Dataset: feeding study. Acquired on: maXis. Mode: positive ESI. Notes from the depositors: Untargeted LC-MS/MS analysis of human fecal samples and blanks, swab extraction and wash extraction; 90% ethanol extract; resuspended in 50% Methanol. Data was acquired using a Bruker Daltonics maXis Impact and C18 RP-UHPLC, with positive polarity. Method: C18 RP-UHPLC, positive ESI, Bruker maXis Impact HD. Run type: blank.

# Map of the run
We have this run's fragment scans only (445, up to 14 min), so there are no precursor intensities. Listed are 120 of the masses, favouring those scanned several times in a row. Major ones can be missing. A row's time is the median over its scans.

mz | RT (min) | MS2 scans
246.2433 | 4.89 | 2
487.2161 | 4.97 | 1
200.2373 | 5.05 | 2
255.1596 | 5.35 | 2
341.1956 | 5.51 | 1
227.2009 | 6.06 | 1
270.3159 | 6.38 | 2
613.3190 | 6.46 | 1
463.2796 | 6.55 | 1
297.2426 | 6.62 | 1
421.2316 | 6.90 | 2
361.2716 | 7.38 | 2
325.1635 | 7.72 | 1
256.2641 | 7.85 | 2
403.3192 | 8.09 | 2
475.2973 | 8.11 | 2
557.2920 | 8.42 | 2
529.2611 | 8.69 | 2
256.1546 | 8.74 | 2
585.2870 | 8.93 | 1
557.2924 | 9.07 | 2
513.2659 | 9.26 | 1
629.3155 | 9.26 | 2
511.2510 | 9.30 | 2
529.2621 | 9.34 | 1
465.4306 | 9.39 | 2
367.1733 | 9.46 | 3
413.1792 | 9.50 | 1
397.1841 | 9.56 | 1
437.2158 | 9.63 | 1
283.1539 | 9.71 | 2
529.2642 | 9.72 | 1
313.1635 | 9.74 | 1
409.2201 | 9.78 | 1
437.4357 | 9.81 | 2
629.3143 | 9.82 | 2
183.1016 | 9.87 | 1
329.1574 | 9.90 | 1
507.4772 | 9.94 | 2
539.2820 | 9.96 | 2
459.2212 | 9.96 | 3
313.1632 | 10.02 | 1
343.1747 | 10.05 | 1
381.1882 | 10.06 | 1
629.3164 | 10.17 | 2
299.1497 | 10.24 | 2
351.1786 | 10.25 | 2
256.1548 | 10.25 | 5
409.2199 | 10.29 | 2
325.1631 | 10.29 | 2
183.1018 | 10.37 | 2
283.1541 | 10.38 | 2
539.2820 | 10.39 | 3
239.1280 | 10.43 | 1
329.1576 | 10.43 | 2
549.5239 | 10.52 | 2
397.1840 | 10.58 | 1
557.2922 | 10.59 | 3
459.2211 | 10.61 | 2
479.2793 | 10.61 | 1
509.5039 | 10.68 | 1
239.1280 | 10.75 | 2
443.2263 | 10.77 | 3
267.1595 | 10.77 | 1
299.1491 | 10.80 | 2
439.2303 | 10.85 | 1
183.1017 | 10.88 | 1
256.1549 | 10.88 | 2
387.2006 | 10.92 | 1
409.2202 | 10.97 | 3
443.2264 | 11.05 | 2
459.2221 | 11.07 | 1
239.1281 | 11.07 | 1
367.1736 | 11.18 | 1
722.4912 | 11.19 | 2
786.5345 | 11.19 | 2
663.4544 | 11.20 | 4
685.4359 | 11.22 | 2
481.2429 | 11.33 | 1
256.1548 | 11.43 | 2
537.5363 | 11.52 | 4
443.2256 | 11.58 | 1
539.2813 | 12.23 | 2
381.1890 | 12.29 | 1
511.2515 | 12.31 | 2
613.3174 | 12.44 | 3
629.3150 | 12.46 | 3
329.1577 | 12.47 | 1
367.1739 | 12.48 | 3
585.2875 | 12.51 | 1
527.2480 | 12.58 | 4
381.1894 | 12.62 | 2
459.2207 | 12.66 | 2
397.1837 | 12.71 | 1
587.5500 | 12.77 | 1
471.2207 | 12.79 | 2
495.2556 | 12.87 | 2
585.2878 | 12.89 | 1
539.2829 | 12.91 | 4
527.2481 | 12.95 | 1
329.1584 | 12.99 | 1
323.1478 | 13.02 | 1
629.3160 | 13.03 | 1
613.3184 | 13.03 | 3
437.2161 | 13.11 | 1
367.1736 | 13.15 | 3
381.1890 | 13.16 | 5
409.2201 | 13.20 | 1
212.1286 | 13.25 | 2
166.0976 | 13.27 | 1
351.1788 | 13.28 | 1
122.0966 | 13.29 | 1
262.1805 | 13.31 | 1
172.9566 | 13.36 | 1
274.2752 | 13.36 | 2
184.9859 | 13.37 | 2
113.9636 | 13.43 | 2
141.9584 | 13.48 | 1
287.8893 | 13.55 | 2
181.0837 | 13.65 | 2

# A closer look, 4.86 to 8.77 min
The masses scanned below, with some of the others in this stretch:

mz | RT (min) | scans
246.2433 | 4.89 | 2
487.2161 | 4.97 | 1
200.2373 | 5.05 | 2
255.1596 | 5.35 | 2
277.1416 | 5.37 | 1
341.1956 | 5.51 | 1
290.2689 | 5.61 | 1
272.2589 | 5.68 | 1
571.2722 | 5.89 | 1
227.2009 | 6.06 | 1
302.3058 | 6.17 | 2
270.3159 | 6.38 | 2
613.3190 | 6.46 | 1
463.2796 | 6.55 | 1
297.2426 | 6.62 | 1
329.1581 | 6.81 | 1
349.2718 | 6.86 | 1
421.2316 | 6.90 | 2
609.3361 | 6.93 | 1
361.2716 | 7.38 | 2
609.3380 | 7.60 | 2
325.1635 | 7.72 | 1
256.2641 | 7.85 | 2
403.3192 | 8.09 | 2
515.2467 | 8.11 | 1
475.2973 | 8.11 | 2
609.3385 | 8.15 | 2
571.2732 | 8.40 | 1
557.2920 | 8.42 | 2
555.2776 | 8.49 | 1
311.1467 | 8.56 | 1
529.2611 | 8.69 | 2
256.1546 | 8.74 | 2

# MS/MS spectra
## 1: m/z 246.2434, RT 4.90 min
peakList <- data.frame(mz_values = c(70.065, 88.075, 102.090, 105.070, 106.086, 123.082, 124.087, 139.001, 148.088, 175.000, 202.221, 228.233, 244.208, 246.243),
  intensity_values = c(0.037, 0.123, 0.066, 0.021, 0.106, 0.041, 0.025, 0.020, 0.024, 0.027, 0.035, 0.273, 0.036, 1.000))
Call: Ion formula C14H32NO2+; adduct and structure open. Estimated probability 1.00.

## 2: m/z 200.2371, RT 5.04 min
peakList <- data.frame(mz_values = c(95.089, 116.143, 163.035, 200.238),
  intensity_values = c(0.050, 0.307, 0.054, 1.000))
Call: Ion formula C13H30N+; adduct and structure open. Estimated probability 0.97. Likely class: Organonitrogen compounds.

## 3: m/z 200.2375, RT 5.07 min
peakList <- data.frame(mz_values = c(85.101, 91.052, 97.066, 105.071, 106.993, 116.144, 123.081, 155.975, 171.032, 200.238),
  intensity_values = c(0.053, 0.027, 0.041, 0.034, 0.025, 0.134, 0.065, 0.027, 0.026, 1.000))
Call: Ion formula probably C13H30N+.

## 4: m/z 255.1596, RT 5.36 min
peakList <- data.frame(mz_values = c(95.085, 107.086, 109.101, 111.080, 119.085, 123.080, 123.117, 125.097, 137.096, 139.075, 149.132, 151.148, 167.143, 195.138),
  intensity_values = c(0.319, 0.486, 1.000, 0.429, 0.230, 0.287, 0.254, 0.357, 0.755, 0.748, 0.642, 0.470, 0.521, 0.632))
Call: Ion formula C14H23O4+; adduct and structure open. Estimated probability 1.00.

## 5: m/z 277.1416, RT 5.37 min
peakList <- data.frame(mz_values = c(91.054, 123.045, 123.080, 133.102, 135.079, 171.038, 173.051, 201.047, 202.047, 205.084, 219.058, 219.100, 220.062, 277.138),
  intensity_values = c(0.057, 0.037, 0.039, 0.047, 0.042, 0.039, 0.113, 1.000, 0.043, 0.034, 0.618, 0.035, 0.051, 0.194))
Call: Ion formula C14H22NaO4+; adduct and structure open. This ion alone may not settle the call. Much of the strong signal is not assigned to this ion.

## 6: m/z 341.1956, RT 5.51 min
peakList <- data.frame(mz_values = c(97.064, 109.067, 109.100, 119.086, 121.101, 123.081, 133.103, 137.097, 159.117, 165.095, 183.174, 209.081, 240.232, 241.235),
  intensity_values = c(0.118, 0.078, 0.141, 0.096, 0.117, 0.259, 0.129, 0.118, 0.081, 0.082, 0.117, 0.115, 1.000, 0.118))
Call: By mass alone: 119.086 C9H11+.

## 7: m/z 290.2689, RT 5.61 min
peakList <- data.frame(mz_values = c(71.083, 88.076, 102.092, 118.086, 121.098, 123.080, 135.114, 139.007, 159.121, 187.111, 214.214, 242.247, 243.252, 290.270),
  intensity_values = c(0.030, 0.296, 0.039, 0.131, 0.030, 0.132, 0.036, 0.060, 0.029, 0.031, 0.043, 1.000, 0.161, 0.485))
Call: Ion formula probably C16H36NO3+. Estimated probability 0.50.
Possible structures for C16H36NO3 [M]+ (probability):
- 0.43 dodecyl-hydroxy-bis(2-hydroxyethyl)azanium, CCCCCCCCCCCC[N+](O)(CCO)CCO
- 0.57 other

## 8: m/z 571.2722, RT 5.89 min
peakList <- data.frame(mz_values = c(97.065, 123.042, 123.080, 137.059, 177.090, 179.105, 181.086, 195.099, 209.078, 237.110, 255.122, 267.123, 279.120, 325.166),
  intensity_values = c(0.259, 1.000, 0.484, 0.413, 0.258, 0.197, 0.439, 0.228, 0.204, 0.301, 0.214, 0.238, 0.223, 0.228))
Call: Candidate ion formulas, none certain: C26H44NaO12+ 0.11.

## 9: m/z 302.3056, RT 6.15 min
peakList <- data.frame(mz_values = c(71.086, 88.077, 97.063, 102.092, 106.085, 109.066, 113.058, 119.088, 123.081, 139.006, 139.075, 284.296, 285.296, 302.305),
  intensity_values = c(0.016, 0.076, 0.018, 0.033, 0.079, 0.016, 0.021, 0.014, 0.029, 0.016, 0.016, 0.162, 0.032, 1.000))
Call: Ion formula C18H40NO2+; adduct and structure open. Estimated probability 0.99.

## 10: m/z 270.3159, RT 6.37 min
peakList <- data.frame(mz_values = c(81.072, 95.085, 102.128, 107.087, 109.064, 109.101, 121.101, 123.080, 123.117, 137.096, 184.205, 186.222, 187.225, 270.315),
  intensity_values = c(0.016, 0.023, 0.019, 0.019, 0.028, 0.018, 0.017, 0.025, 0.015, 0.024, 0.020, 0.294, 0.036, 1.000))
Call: Ion formula C18H40N+; adduct and structure open. Estimated probability 0.98. Likely class: Organonitrogen compounds.

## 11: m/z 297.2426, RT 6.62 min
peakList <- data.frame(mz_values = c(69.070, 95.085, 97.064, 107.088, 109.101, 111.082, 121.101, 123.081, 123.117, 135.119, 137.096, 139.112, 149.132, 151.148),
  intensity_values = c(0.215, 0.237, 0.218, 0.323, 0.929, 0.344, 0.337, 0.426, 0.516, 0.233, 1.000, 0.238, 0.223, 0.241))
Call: C18H33O3+; most likely C18H32O3 as [M+H]+. No structure assigned. Estimated probability 0.72.

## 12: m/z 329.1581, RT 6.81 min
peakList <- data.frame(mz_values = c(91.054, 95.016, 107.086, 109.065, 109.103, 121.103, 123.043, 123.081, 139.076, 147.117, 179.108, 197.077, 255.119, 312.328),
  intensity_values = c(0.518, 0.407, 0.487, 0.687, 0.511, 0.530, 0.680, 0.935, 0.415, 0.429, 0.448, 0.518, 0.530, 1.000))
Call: Ion formula probably C16H25O7+. This ion alone may not settle the call. Estimated probability 0.59.

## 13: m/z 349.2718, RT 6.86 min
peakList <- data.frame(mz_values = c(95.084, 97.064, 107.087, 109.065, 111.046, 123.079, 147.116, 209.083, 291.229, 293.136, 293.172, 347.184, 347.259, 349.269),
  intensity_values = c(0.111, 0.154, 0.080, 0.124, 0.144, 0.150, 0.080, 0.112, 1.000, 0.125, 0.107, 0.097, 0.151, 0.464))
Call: No confident match or formula.

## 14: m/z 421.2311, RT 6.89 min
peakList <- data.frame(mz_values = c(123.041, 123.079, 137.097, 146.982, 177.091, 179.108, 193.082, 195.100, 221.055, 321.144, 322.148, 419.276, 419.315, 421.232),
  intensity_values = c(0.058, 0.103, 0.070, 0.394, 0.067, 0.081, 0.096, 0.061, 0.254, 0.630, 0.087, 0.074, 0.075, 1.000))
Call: Tentatively Tri(butoxyethyl)phosphate, CCCCOCCOP(=O)(OCCOCCCC)OCCOCCCC (C18H39O7P, [M+Na]+). Estimated probability 0.61. Likely class: Organic phosphoric acids and derivatives.
Possible structures for C18H39O7P [M+Na]+ (probability):
- 0.70 Tri(butoxyethyl)phosphate, CCCCOCCOP(=O)(OCCOCCCC)OCCOCCCC
- 0.30 other

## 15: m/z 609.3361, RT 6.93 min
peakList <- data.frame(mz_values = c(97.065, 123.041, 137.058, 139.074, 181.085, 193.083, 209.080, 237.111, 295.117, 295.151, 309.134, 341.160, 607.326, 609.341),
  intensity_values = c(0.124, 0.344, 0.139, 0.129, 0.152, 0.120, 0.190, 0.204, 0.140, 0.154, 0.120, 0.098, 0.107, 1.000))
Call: Not annotated.

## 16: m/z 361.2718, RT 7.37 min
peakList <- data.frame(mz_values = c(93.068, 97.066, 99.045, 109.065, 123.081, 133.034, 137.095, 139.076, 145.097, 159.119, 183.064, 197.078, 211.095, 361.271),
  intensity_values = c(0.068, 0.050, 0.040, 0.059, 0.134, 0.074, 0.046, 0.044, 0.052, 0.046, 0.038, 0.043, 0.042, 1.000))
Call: Ion formula C23H37O3+; adduct and structure open. Possibly formed in the source.

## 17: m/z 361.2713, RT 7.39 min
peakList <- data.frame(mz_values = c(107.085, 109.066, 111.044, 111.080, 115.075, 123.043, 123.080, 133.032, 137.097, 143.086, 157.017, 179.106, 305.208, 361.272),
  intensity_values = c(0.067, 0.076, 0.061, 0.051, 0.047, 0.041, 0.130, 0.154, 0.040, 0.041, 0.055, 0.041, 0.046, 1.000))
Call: Ion formula C23H37O3+; adduct and structure open. Possibly formed in the source. Estimated probability 0.93.

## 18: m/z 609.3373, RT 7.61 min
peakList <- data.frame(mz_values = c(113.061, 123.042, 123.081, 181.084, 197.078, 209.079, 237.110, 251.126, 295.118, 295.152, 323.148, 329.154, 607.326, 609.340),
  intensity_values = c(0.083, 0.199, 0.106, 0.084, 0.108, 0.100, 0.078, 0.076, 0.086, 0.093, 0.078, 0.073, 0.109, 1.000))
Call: By mass alone: 113.061 C6H9O2+.

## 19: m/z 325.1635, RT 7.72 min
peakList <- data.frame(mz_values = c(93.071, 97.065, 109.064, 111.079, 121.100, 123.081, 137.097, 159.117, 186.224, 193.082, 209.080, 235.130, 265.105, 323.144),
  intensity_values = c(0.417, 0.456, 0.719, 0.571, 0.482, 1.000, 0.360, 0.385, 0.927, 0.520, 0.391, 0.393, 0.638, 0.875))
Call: Ion formula probably C15H26NaO6+. The call may need more than this one scan. Estimated probability 0.57.

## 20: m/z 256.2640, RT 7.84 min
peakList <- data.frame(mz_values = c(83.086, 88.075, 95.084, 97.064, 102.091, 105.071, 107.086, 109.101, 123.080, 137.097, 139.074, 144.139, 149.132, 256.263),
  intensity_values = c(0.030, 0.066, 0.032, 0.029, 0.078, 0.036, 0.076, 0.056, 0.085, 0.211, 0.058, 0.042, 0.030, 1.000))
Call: Ion formula C16H34NO+; adduct and structure open. Estimated probability 0.94. Likely class: Fatty Acyls.

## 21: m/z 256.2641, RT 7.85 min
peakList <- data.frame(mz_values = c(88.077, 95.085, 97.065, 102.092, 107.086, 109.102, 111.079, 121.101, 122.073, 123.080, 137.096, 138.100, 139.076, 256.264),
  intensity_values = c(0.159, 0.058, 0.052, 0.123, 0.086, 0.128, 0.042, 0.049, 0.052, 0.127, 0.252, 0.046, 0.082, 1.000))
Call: Ion formula C16H34NO+; adduct and structure open.

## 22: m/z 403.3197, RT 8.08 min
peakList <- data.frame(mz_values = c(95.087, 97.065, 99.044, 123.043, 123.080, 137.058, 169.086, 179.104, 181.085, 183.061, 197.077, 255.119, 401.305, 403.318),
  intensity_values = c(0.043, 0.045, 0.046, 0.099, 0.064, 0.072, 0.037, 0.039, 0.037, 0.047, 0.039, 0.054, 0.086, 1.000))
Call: By mass alone: 95.087 C7H11+.

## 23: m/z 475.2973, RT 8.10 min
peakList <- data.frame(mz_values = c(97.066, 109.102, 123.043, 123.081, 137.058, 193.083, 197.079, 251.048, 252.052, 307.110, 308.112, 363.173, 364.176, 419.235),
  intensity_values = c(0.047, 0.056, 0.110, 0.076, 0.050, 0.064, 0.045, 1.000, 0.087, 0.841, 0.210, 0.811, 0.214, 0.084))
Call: C28H44O4P+; most likely C28H43O4P as [M+H]+. No structure assigned. Estimated probability 0.87. Likely class: Organic phosphoric acids and derivatives.

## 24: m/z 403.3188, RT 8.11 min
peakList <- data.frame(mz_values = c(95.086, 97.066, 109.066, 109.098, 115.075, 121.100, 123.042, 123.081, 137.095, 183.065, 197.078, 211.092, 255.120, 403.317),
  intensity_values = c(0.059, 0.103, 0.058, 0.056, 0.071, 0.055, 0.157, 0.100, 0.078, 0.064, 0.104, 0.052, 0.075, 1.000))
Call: By mass alone: 109.066 C7H9O+, 95.086 C7H11+.

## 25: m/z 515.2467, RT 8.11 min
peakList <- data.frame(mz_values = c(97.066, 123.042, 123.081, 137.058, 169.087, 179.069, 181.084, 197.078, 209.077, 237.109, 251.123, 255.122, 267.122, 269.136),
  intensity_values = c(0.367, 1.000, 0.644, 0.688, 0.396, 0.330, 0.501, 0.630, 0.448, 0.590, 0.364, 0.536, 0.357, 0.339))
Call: Ion formula probably C21H35N6O9+. The call may need more than this one scan. Estimated probability 0.58.

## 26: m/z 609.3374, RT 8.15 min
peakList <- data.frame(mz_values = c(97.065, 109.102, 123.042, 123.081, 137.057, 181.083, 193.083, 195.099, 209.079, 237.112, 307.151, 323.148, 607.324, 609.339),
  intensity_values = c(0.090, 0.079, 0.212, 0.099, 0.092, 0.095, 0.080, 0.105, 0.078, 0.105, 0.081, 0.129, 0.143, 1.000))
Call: Candidate ion formulas, none certain: C34H50NaO8+ 0.10. By mass alone: 109.102 C8H13+.

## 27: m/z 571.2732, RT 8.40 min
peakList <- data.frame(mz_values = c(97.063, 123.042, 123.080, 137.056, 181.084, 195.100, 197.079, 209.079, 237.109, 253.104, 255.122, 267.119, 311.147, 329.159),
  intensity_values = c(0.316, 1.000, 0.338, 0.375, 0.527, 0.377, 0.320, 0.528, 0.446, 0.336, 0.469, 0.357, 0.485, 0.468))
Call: Candidate ion formulas, none certain: C26H44NaO12+ 0.11.

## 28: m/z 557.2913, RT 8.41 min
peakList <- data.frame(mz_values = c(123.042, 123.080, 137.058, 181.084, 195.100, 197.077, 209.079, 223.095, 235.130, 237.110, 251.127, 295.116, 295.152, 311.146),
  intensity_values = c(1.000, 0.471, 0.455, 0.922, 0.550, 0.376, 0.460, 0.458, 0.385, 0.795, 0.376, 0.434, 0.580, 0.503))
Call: Candidate ion formulas, none certain: C26H46NaO11+ 0.10.

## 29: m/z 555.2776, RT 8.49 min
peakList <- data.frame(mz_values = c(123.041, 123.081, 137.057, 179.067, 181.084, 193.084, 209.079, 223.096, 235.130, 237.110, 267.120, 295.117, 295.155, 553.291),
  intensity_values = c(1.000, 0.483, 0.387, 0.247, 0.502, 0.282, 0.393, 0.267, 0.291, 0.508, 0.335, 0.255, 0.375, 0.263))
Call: Candidate ion formulas, none certain: C26H44NaO11+ 0.10.

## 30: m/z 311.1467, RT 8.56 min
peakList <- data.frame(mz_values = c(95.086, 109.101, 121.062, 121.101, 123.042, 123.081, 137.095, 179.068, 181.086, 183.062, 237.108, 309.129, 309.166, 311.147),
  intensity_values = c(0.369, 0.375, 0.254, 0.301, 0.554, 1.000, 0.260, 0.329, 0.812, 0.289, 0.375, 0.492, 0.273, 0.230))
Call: Candidate ion formulas, none certain: C14H24NaO6+ 0.10. By mass alone: 95.086 C7H11+.

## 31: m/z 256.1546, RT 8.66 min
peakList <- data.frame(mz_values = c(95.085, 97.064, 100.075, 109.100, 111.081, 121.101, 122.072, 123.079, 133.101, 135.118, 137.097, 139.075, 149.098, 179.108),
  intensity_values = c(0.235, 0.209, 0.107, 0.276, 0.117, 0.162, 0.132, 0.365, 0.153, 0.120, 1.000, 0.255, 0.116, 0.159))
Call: Ion formula C13H22NO4+; adduct and structure open. Estimated probability 0.97.

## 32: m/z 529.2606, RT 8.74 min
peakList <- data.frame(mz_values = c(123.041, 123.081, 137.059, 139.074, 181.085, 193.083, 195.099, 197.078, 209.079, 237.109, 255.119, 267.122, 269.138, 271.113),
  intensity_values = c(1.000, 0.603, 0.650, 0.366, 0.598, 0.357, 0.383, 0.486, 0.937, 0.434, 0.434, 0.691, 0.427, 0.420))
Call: Candidate ion formulas, none certain: C24H42NaO11+ 0.12.

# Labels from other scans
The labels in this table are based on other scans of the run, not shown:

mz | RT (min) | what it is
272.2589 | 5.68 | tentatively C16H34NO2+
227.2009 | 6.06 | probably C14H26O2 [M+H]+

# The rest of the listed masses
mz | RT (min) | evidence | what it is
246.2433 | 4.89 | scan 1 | C14H32NO2+
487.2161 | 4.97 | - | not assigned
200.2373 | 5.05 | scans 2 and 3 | C13H30N+
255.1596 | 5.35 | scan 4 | C14H23O4+
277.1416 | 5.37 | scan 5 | probably C14H22NaO4+ (the spectrum may be mixed)
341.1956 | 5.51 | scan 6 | not assigned
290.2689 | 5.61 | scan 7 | tentatively C16H36NO3+
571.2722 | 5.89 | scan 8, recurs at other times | not assigned (perhaps background, or a peak's tail)
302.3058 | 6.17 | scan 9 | C18H40NO2+
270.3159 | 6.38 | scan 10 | C18H40N+
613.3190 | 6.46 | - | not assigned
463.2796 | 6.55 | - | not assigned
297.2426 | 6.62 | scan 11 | probably C18H32O3 [M+H]+
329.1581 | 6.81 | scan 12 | tentatively C16H25O7+
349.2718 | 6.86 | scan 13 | not assigned
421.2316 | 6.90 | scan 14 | tentatively Tri(butoxyethyl)phosphate, C18H39O7P [M+Na]+, usually a lab contaminant
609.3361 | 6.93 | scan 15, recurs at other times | not assigned (perhaps background, or a peak's tail)
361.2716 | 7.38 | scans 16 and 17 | probably C23H37O3+
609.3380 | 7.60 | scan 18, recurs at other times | not assigned (perhaps background, or a peak's tail)
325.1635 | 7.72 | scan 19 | tentatively C15H26NaO6+
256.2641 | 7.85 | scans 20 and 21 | C16H34NO+
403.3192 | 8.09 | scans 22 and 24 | not assigned
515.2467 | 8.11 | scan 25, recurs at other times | tentatively C21H35N6O9+ (perhaps background, or a peak's tail)
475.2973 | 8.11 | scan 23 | probably C28H43O4P [M+H]+
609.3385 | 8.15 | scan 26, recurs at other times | not assigned (perhaps background, or a peak's tail)
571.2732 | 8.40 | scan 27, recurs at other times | not assigned (perhaps background, or a peak's tail)
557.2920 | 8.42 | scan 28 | not assigned
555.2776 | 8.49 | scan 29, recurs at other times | not assigned (perhaps background, or a peak's tail)
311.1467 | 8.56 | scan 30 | not assigned
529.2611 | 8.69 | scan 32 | not assigned
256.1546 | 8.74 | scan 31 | C13H22NO4+